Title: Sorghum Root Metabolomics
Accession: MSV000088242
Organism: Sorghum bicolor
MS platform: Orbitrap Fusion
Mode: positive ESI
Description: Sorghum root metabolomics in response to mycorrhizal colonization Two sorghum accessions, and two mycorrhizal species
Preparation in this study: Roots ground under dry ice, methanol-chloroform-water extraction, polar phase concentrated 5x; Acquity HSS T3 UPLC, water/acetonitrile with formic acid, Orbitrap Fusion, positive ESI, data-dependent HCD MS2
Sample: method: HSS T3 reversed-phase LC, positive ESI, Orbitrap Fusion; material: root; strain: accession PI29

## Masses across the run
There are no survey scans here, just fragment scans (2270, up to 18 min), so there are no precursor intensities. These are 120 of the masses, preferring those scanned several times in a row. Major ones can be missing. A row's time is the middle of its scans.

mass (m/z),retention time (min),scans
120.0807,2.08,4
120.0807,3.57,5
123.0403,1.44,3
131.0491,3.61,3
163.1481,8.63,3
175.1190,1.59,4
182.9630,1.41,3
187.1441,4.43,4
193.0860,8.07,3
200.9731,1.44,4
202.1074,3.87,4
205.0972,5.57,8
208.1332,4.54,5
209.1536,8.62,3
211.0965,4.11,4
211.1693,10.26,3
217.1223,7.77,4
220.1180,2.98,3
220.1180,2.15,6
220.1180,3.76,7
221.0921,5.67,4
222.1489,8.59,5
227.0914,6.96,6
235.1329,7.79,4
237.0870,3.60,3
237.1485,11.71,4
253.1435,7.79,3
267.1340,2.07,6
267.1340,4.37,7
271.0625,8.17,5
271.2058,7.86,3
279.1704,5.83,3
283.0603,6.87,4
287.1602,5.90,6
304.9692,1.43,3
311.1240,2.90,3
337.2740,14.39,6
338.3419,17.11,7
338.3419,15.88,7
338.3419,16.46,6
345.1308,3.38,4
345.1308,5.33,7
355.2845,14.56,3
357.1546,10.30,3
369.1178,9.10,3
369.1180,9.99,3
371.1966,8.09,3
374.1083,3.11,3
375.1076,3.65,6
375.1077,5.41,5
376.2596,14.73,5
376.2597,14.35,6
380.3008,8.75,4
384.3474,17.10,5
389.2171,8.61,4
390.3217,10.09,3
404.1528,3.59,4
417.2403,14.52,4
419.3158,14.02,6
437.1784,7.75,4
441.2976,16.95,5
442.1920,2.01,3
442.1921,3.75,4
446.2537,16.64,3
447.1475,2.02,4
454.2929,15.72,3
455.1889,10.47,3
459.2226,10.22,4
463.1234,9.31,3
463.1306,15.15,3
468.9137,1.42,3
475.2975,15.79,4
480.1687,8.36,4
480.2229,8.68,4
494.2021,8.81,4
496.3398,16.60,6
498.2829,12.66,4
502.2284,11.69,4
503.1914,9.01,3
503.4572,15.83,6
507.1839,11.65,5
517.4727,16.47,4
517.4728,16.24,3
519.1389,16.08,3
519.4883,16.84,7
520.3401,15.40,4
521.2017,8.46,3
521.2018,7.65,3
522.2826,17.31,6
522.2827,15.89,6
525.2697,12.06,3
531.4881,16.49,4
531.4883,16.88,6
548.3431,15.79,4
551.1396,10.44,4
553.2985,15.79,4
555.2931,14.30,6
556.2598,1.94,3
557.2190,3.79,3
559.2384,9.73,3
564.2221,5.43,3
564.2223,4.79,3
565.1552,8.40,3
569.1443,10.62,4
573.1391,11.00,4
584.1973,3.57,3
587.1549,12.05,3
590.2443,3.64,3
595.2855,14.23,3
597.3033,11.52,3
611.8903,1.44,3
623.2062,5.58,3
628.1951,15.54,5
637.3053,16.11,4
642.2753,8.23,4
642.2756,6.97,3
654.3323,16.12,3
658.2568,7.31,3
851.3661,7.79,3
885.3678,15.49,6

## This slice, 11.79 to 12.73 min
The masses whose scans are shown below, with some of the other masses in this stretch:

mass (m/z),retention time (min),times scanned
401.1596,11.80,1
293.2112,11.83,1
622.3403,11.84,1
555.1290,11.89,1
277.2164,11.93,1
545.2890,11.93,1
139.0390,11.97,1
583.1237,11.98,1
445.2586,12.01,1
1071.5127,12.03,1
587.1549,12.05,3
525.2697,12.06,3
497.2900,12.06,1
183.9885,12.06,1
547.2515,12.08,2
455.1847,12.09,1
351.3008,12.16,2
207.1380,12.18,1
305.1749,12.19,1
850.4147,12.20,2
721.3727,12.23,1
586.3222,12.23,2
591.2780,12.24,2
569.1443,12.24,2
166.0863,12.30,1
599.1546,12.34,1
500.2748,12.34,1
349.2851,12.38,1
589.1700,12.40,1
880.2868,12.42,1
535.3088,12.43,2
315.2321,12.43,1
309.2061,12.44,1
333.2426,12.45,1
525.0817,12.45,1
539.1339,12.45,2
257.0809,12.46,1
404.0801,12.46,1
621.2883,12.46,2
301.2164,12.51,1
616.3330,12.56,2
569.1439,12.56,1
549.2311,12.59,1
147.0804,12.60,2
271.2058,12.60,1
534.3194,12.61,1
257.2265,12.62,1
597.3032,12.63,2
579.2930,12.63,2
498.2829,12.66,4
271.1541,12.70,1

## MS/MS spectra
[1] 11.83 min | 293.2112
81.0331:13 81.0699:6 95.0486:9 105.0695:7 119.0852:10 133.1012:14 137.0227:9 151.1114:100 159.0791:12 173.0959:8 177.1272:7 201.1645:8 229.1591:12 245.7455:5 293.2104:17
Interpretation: Ion formula C18H29O3+; adduct and structure open. Confidence 1.00.
Annotated peaks: 81.0331 = C5H5O+; 81.0699 = C6H9+; 95.0486 = C6H7O+; 105.0695 = C8H9+; 119.0852 = C9H11+; 133.1012 = C10H13+; 137.0227 = C7H5O3+; 151.1114 = C10H15O+; 159.0791 = C11H11O+; 177.1272 = C12H17O+; 293.2104 = C18H29O3+ precursor

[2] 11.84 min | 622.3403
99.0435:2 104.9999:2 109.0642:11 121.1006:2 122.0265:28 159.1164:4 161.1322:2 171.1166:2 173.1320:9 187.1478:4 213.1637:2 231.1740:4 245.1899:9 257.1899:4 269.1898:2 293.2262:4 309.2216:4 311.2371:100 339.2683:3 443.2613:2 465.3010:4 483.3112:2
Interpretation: Tentative composition C33H52NO8S+. Confidence 0.63.
Annotated peaks: 109.0642 = C7H9O+; 122.0265 = C3H8NO2S+; 159.1164 = C12H15+; 173.1320 = C13H17+; 187.1478 = C14H19+; 245.1899 = C17H25O+; 293.2262 = C22H29+; 311.2371 = C22H31O+

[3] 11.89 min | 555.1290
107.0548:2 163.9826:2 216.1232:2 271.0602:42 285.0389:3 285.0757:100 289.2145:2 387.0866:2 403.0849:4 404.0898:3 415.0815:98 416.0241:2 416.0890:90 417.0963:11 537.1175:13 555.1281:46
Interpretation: Tentative composition C31H23O10+. A better scan would help confirm this. Confidence 0.72.
Annotated peaks: 271.0602 = C15H11O5+; 285.0757 = C16H13O5+; 416.0890 = C24H16O7+•; 417.0963 = C24H17O7+; 537.1175 = C31H21O9+; 555.1281 = C31H23O10+ precursor

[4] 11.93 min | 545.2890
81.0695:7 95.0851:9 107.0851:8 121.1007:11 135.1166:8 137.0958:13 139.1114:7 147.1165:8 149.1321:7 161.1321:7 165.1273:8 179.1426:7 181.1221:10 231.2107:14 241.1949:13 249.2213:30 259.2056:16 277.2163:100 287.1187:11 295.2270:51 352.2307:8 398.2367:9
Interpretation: Tentative composition C26H45N2O8S+. Confidence 0.56.
Annotated peaks: 81.0695 = C6H9+; 95.0851 = C7H11+; 107.0851 = C8H11+; 121.1007 = C9H13+; 135.1166 = C10H15+; 137.0958 = C9H13O+; 139.1114 = C9H15O+; 147.1165 = C11H15+; 149.1321 = C11H17+; 161.1321 = C12H17+; 165.1273 = C11H17O+; 179.1426 = C12H19O+; 181.1221 = C11H17O2+; 231.2107 = C17H27+; 241.1949 = C18H25+; 249.2213 = C17H29O+; 259.2056 = C18H27O+; 277.2163 = C18H29O2+; 287.1187 = C13H21NO4S+•

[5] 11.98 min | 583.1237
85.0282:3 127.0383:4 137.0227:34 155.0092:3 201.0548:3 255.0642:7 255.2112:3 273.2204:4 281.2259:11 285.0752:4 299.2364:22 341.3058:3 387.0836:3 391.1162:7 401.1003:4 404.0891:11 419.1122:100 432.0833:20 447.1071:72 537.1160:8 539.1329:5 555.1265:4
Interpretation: Tentative composition C32H23O11+. Confidence 0.68.
Annotated peaks: 137.0227 = C7H5O3+; 255.0642 = C15H11O4+; 285.0752 = C16H13O5+; 404.0891 = C23H16O7+•; 419.1122 = C24H19O7+; 432.0833 = C24H16O8+•; 447.1071 = C25H19O8+; 537.1160 = C31H21O9+; 539.1329 = C31H23O9+

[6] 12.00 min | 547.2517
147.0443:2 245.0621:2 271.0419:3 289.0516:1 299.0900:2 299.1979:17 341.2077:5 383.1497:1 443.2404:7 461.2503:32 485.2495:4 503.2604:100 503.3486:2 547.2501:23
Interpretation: Likely formula C27H40O10 ([M+Na]+, ion C27H40NaO10+). Confidence 0.98.
Annotated peaks: 299.1979 = C18H28NaO2+; 341.2077 = C20H30NaO3+; 461.2503 = C24H38NaO7+; 485.2495 = C26H38NaO7+; 503.2604 = C26H40NaO8+; 547.2501 = C27H40NaO10+ precursor

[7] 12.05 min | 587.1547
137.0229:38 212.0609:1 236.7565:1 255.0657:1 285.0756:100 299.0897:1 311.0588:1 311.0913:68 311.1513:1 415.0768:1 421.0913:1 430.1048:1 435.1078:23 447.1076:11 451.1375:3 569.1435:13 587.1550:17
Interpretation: Tentative composition C32H27O11+. Confidence 0.83.
Annotated peaks: 137.0229 = C7H5O3+; 285.0756 = C16H13O5+; 311.0913 = C18H15O5+; 569.1435 = C32H25O10+; 587.1550 = C32H27O11+ precursor

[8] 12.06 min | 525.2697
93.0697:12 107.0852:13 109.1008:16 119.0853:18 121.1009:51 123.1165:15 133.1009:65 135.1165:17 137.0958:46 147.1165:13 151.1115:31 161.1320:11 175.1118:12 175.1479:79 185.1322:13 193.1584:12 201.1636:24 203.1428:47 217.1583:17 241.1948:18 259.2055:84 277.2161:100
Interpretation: Appears at about the same time as scan 6, and together they fit one molecule, C27H40O10, as [M+Na]+ there and [M+H]+ here. That would make the ion C27H41O10+.
Annotated peaks: 93.0697 = C7H9+; 107.0852 = C8H11+; 109.1008 = C8H13+; 119.0853 = C9H11+; 121.1009 = C9H13+; 123.1165 = C9H15+; 133.1009 = C10H13+; 135.1165 = C10H15+; 137.0958 = C9H13O+; 147.1165 = C11H15+; 151.1115 = C10H15O+; 161.1320 = C12H17+; 175.1118 = C12H15O+; 175.1479 = C13H19+; 185.1322 = C14H17+; 193.1584 = C13H21O+; 201.1636 = C15H21+; 203.1428 = C14H19O+; 217.1583 = C15H21O+; 241.1948 = C18H25+; 259.2055 = C18H27O+; 277.2161 = C18H29O2+

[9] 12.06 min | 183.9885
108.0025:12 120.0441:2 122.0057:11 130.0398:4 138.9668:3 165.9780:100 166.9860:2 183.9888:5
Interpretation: [M+H]+ of C7H5NOS2; best candidate, uncertain: 2-hydroxysulfanyl-1,3-benzothiazole, OSc1nc2ccccc2s1. Confidence 0.59.
Ranked candidates for C7H5NOS2 [M+H]+: 2-hydroxysulfanyl-1,3-benzothiazole, OSc1nc2ccccc2s1, p=0.59; not listed, p=0.41
Annotated peaks: 108.0025 = C6H4S+•; 122.0057 = C6H4NS+; 165.9780 = C7H4NS2+; 183.9888 = C7H6NOS2+ precursor

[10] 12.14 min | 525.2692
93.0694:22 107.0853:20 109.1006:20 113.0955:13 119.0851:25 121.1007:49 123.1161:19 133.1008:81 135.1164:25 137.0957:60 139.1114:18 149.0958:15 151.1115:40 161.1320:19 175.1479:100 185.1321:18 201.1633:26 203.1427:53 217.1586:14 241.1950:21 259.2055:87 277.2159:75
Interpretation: Comes out with scan 6, and together they fit one molecule, C27H40O10, as [M+Na]+ there and [M+H]+ here. That would make the ion C27H41O10+.
Annotated peaks: 93.0694 = C7H9+; 107.0853 = C8H11+; 109.1006 = C8H13+; 113.0955 = C7H13O+; 119.0851 = C9H11+; 121.1007 = C9H13+; 123.1161 = C9H15+; 133.1008 = C10H13+; 135.1164 = C10H15+; 137.0957 = C9H13O+; 139.1114 = C9H15O+; 149.0958 = C10H13O+; 151.1115 = C10H15O+; 161.1320 = C12H17+; 175.1479 = C13H19+; 185.1321 = C14H17+; 201.1633 = C15H21+; 203.1427 = C14H19O+; 217.1586 = C15H21O+; 241.1950 = C18H25+; 259.2055 = C18H27O+; 277.2159 = C18H29O2+

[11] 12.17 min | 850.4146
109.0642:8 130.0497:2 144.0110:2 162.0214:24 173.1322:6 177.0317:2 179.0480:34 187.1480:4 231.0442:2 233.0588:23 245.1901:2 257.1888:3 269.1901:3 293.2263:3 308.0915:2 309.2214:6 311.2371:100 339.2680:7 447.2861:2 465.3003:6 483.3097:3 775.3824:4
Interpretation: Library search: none. No formula scored well. Fragments with one fitting formula: 173.1322 C13H17+, 109.0642 C7H9O+.

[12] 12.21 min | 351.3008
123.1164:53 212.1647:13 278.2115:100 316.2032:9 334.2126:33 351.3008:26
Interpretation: Likely formula C21H38N2O2 ([M+H]+, ion C21H39N2O2+). Confidence 0.93.
Ranked candidates for C21H38N2O2 [M+H]+: CCCCCCCCC1CC(=O)N(C2CC(C)(C)NC(C)(C)C2)C1=O, p=0.23; CCC1C(=O)N(C2CC(C)(C)NC(C)(C)C2)C(=O)C1C(C)(CC)CC, p=0.05; CCC(C)(C)CC1C(=O)N(C2CC(C)(C)NC(C)(C)C2)C(=O)C1(C)C, p=0.04; not listed, p=0.68
Annotated peaks: 123.1164 = C9H15+; 212.1647 = C12H22NO2+; 278.2115 = C17H28NO2+; 351.3008 = C21H39N2O2+ precursor

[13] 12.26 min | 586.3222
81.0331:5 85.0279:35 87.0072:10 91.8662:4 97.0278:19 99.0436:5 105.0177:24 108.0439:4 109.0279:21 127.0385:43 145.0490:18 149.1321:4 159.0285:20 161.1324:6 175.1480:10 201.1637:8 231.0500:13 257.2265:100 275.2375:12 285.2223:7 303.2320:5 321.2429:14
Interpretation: Likely formula C29H44O11 ([M+NH4]+, ion C29H48NO11+). Confidence 0.97.
Annotated peaks: 81.0331 = C5H5O+; 85.0279 = C4H5O2+; 87.0072 = C3H3O3+; 97.0278 = C5H5O2+; 99.0436 = C5H7O2+; 105.0177 = C3H5O4+; 109.0279 = C6H5O2+; 127.0385 = C6H7O3+; 145.0490 = C6H9O4+; 149.1321 = C11H17+; 159.0285 = C6H7O5+; 161.1324 = C12H17+; 175.1480 = C13H19+; 201.1637 = C15H21+; 231.0500 = C9H11O7+; 257.2265 = C19H29+; 303.2320 = C20H31O2+

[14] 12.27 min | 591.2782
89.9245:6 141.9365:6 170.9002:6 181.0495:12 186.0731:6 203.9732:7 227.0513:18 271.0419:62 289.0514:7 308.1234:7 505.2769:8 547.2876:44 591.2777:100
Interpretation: Comes out with scan 13, and together they fit one molecule, C29H44O11, as [M+NH4]+ there and [M+Na]+ here. The ion is then C29H44NaO11+.
Annotated peaks: 181.0495 = C9H9O4+; 227.0513 = C8H12NaO6+; 271.0419 = C9H12NaO8+; 289.0514 = C9H14NaO9+; 505.2769 = C26H42NaO8+; 547.2876 = C28H44NaO9+; 591.2777 = C29H44NaO11+ precursor

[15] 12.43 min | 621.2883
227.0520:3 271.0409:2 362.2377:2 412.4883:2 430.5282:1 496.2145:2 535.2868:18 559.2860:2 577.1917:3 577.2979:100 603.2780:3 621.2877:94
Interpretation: Likely formula C30H46O12 ([M+Na]+, ion C30H46NaO12+). Confidence 0.95.
Annotated peaks: 535.2868 = C27H44NaO9+; 577.2979 = C29H46NaO10+; 621.2877 = C30H46NaO12+ precursor

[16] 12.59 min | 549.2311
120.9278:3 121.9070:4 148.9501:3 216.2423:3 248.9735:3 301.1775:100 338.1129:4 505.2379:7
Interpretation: Tentative composition C26H38NaO11+. Confidence 0.51.
Annotated peaks: 301.1775 = C17H26NaO3+

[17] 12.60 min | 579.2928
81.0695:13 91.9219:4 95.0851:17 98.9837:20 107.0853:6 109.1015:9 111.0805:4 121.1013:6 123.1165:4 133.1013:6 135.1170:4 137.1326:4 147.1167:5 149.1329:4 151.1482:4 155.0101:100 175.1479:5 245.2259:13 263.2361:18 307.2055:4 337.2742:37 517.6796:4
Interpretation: Tentative composition C27H48O11P+. Confidence 0.81. Class: Glycerophospholipids.
Annotated peaks: 81.0695 = C6H9+; 95.0851 = C7H11+; 98.9837 = H4O4P+; 107.0853 = C8H11+; 109.1015 = C8H13+; 121.1013 = C9H13+; 123.1165 = C9H15+; 133.1013 = C10H13+; 135.1170 = C10H15+; 137.1326 = C10H17+; 147.1167 = C11H15+; 149.1329 = C11H17+; 151.1482 = C11H19+; 155.0101 = C3H8O5P+; 175.1479 = C13H19+; 245.2259 = C18H29+; 263.2361 = C18H31O+

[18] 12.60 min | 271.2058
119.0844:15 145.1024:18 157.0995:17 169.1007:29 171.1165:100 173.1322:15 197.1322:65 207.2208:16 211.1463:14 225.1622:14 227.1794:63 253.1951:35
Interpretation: Ion formula C19H27O+; adduct and structure open. Confidence 1.00.
Annotated peaks: 119.0844 = C9H11+; 169.1007 = C13H13+; 171.1165 = C13H15+; 173.1322 = C13H17+; 197.1322 = C15H17+; 225.1622 = C17H21+; 227.1794 = C17H23+; 253.1951 = C19H25+

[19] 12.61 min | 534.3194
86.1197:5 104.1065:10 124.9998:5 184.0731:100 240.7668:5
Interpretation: A weak lead: PC 18:2, C26H48NO8P, [M+H]+. Confidence 0.58.
Annotated peaks: 104.1065 = C5H14NO+; 124.9998 = C2H6O4P+; 184.0731 = C5H15NO4P+

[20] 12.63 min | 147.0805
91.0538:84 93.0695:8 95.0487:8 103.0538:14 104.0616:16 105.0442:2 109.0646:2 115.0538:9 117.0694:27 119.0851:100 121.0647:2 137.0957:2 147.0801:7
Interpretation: [M+H-H2O]+ of C10H12O2; best candidate, uncertain: 2,4,6-trimethylbenzoic acid, Cc1cc(C)c(C(=O)O)c(C)c1. Confidence 0.53. Class: Benzene and substituted derivatives.
Ranked candidates for C10H12O2 [M+H-H2O]+: 2,4,6-trimethylbenzoic acid, Cc1cc(C)c(C(=O)O)c(C)c1, p=0.53; not listed, p=0.47
Annotated peaks: 91.0538 = C7H7+; 93.0695 = C7H9+; 95.0487 = C6H7O+; 103.0538 = C8H7+; 104.0616 = C8H8+•; 115.0538 = C9H7+; 117.0694 = C9H9+; 119.0851 = C9H11+; 147.0801 = C10H11O+ precursor

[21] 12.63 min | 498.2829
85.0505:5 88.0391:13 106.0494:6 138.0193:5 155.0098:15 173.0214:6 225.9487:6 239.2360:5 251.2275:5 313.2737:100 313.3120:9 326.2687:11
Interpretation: Likely the lipid LPS 16:0 (C22H44NO9P, [M+H]+). Confidence 0.72.
Annotated peaks: 88.0391 = C3H6NO2+; 106.0494 = C3H8NO3+; 155.0098 = C3H8O5P+; 173.0214 = C3H10O6P+; 239.2360 = C16H31O+; 313.2737 = C19H37O3+; 326.2687 = C19H36NO3+

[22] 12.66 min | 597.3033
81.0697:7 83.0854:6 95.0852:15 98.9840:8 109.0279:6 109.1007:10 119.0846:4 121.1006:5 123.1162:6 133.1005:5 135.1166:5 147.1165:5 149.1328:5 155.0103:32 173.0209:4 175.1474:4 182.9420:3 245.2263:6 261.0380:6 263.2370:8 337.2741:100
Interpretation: Ion formula C27H50O12P+; adduct and structure open.

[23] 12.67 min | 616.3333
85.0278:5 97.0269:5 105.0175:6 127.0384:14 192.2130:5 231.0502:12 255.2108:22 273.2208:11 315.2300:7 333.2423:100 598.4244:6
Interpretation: Likely formula C30H46O12 ([M+NH4]+, ion C30H50NO12+). Confidence 0.97. Class: Prenol lipids.
Annotated peaks: 85.0278 = C4H5O2+; 105.0175 = C3H5O4+; 127.0384 = C6H7O3+; 231.0502 = C9H11O7+; 255.2108 = C19H27+; 273.2208 = C19H29O+; 315.2300 = C21H31O2+; 333.2423 = C21H33O3+

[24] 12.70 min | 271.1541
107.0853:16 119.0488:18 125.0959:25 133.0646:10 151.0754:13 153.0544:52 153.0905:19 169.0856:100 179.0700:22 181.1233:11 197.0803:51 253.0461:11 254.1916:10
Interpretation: Likely formula C14H22O5 ([M+H]+, ion C14H23O5+). Confidence 0.80.
Annotated peaks: 107.0853 = C8H11+; 119.0488 = C8H7O+; 125.0959 = C8H13O+; 133.0646 = C9H9O+; 151.0754 = C9H11O2+; 153.0544 = C8H9O3+; 153.0905 = C9H13O2+; 169.0856 = C9H13O3+; 197.0803 = C10H13O4+

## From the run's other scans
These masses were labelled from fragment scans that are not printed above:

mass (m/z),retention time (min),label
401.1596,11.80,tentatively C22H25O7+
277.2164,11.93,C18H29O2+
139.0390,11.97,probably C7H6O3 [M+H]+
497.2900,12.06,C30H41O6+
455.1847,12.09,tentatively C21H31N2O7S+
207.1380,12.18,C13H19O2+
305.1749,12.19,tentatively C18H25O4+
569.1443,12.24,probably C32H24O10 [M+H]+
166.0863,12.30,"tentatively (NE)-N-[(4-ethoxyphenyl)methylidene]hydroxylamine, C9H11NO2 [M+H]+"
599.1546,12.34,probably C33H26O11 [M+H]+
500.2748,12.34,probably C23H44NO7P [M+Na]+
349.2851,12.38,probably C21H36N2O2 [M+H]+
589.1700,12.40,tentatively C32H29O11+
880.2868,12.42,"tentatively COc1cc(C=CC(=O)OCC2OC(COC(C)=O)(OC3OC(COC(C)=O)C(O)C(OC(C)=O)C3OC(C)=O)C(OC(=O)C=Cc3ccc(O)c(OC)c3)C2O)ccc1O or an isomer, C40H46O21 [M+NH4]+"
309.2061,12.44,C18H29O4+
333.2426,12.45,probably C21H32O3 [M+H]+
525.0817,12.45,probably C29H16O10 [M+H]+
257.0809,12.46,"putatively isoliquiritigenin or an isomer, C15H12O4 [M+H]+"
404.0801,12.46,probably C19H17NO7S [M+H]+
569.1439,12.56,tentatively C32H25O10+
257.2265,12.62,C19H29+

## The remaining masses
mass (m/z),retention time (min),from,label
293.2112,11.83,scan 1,C18H29O3+
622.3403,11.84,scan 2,tentatively C33H52NO8S+
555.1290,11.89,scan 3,tentatively C31H23O10+
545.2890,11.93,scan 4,tentatively C26H45N2O8S+
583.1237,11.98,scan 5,tentatively C32H23O11+
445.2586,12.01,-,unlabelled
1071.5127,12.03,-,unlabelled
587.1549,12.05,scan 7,tentatively C32H27O11+
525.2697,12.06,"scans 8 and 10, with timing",probably [M+H]+ of the molecule that gives 547.2515 (C27H40O10)
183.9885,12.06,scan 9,"tentatively 2-hydroxysulfanyl-1,3-benzothiazole, C7H5NOS2 [M+H]+, usually a lab contaminant"
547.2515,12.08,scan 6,probably C27H40O10 [M+Na]+
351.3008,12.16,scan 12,probably C21H38N2O2 [M+H]+
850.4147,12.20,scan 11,unlabelled
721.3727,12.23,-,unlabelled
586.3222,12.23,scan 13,probably C29H44O11 [M+NH4]+
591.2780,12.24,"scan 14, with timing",probably [M+Na]+ of the molecule that gives 586.3222 (C29H44O11)
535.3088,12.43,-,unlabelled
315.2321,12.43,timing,probably [M+H-H2O]+ of the molecule that gives 333.2426 (C21H32O3)
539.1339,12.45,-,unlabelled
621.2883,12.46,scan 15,probably C30H46O12 [M+Na]+
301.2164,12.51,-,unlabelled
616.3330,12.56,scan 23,probably C30H46O12 [M+NH4]+
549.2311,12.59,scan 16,tentatively C26H38NaO11+
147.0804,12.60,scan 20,"tentatively 2,4,6-trimethylbenzoic acid, C10H12O2 [M+H-H2O]+"
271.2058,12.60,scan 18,C19H27O+
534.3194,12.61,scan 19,"tentatively PC 18:2, C26H48NO8P [M+H]+"
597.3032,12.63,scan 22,probably C27H50O12P+
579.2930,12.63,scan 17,tentatively C27H48O11P+
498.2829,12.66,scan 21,"likely LPS 16:0, C22H44NO9P [M+H]+"
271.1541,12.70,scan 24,probably C14H22O5 [M+H]+

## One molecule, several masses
- At 12.08 min, 2 masses probably come from one molecule, C27H40O10: 547.2515 [M+Na]+ and 525.2697 [M+H]+.
- At 12.23 min, 2 masses probably come from one molecule, C29H44O11: 586.3222 [M+NH4]+ and 591.2780 [M+Na]+.
- At 12.45 min, 2 masses probably come from one molecule, C21H32O3: 333.2426 [M+H]+ and 315.2321 [M+H-H2O]+.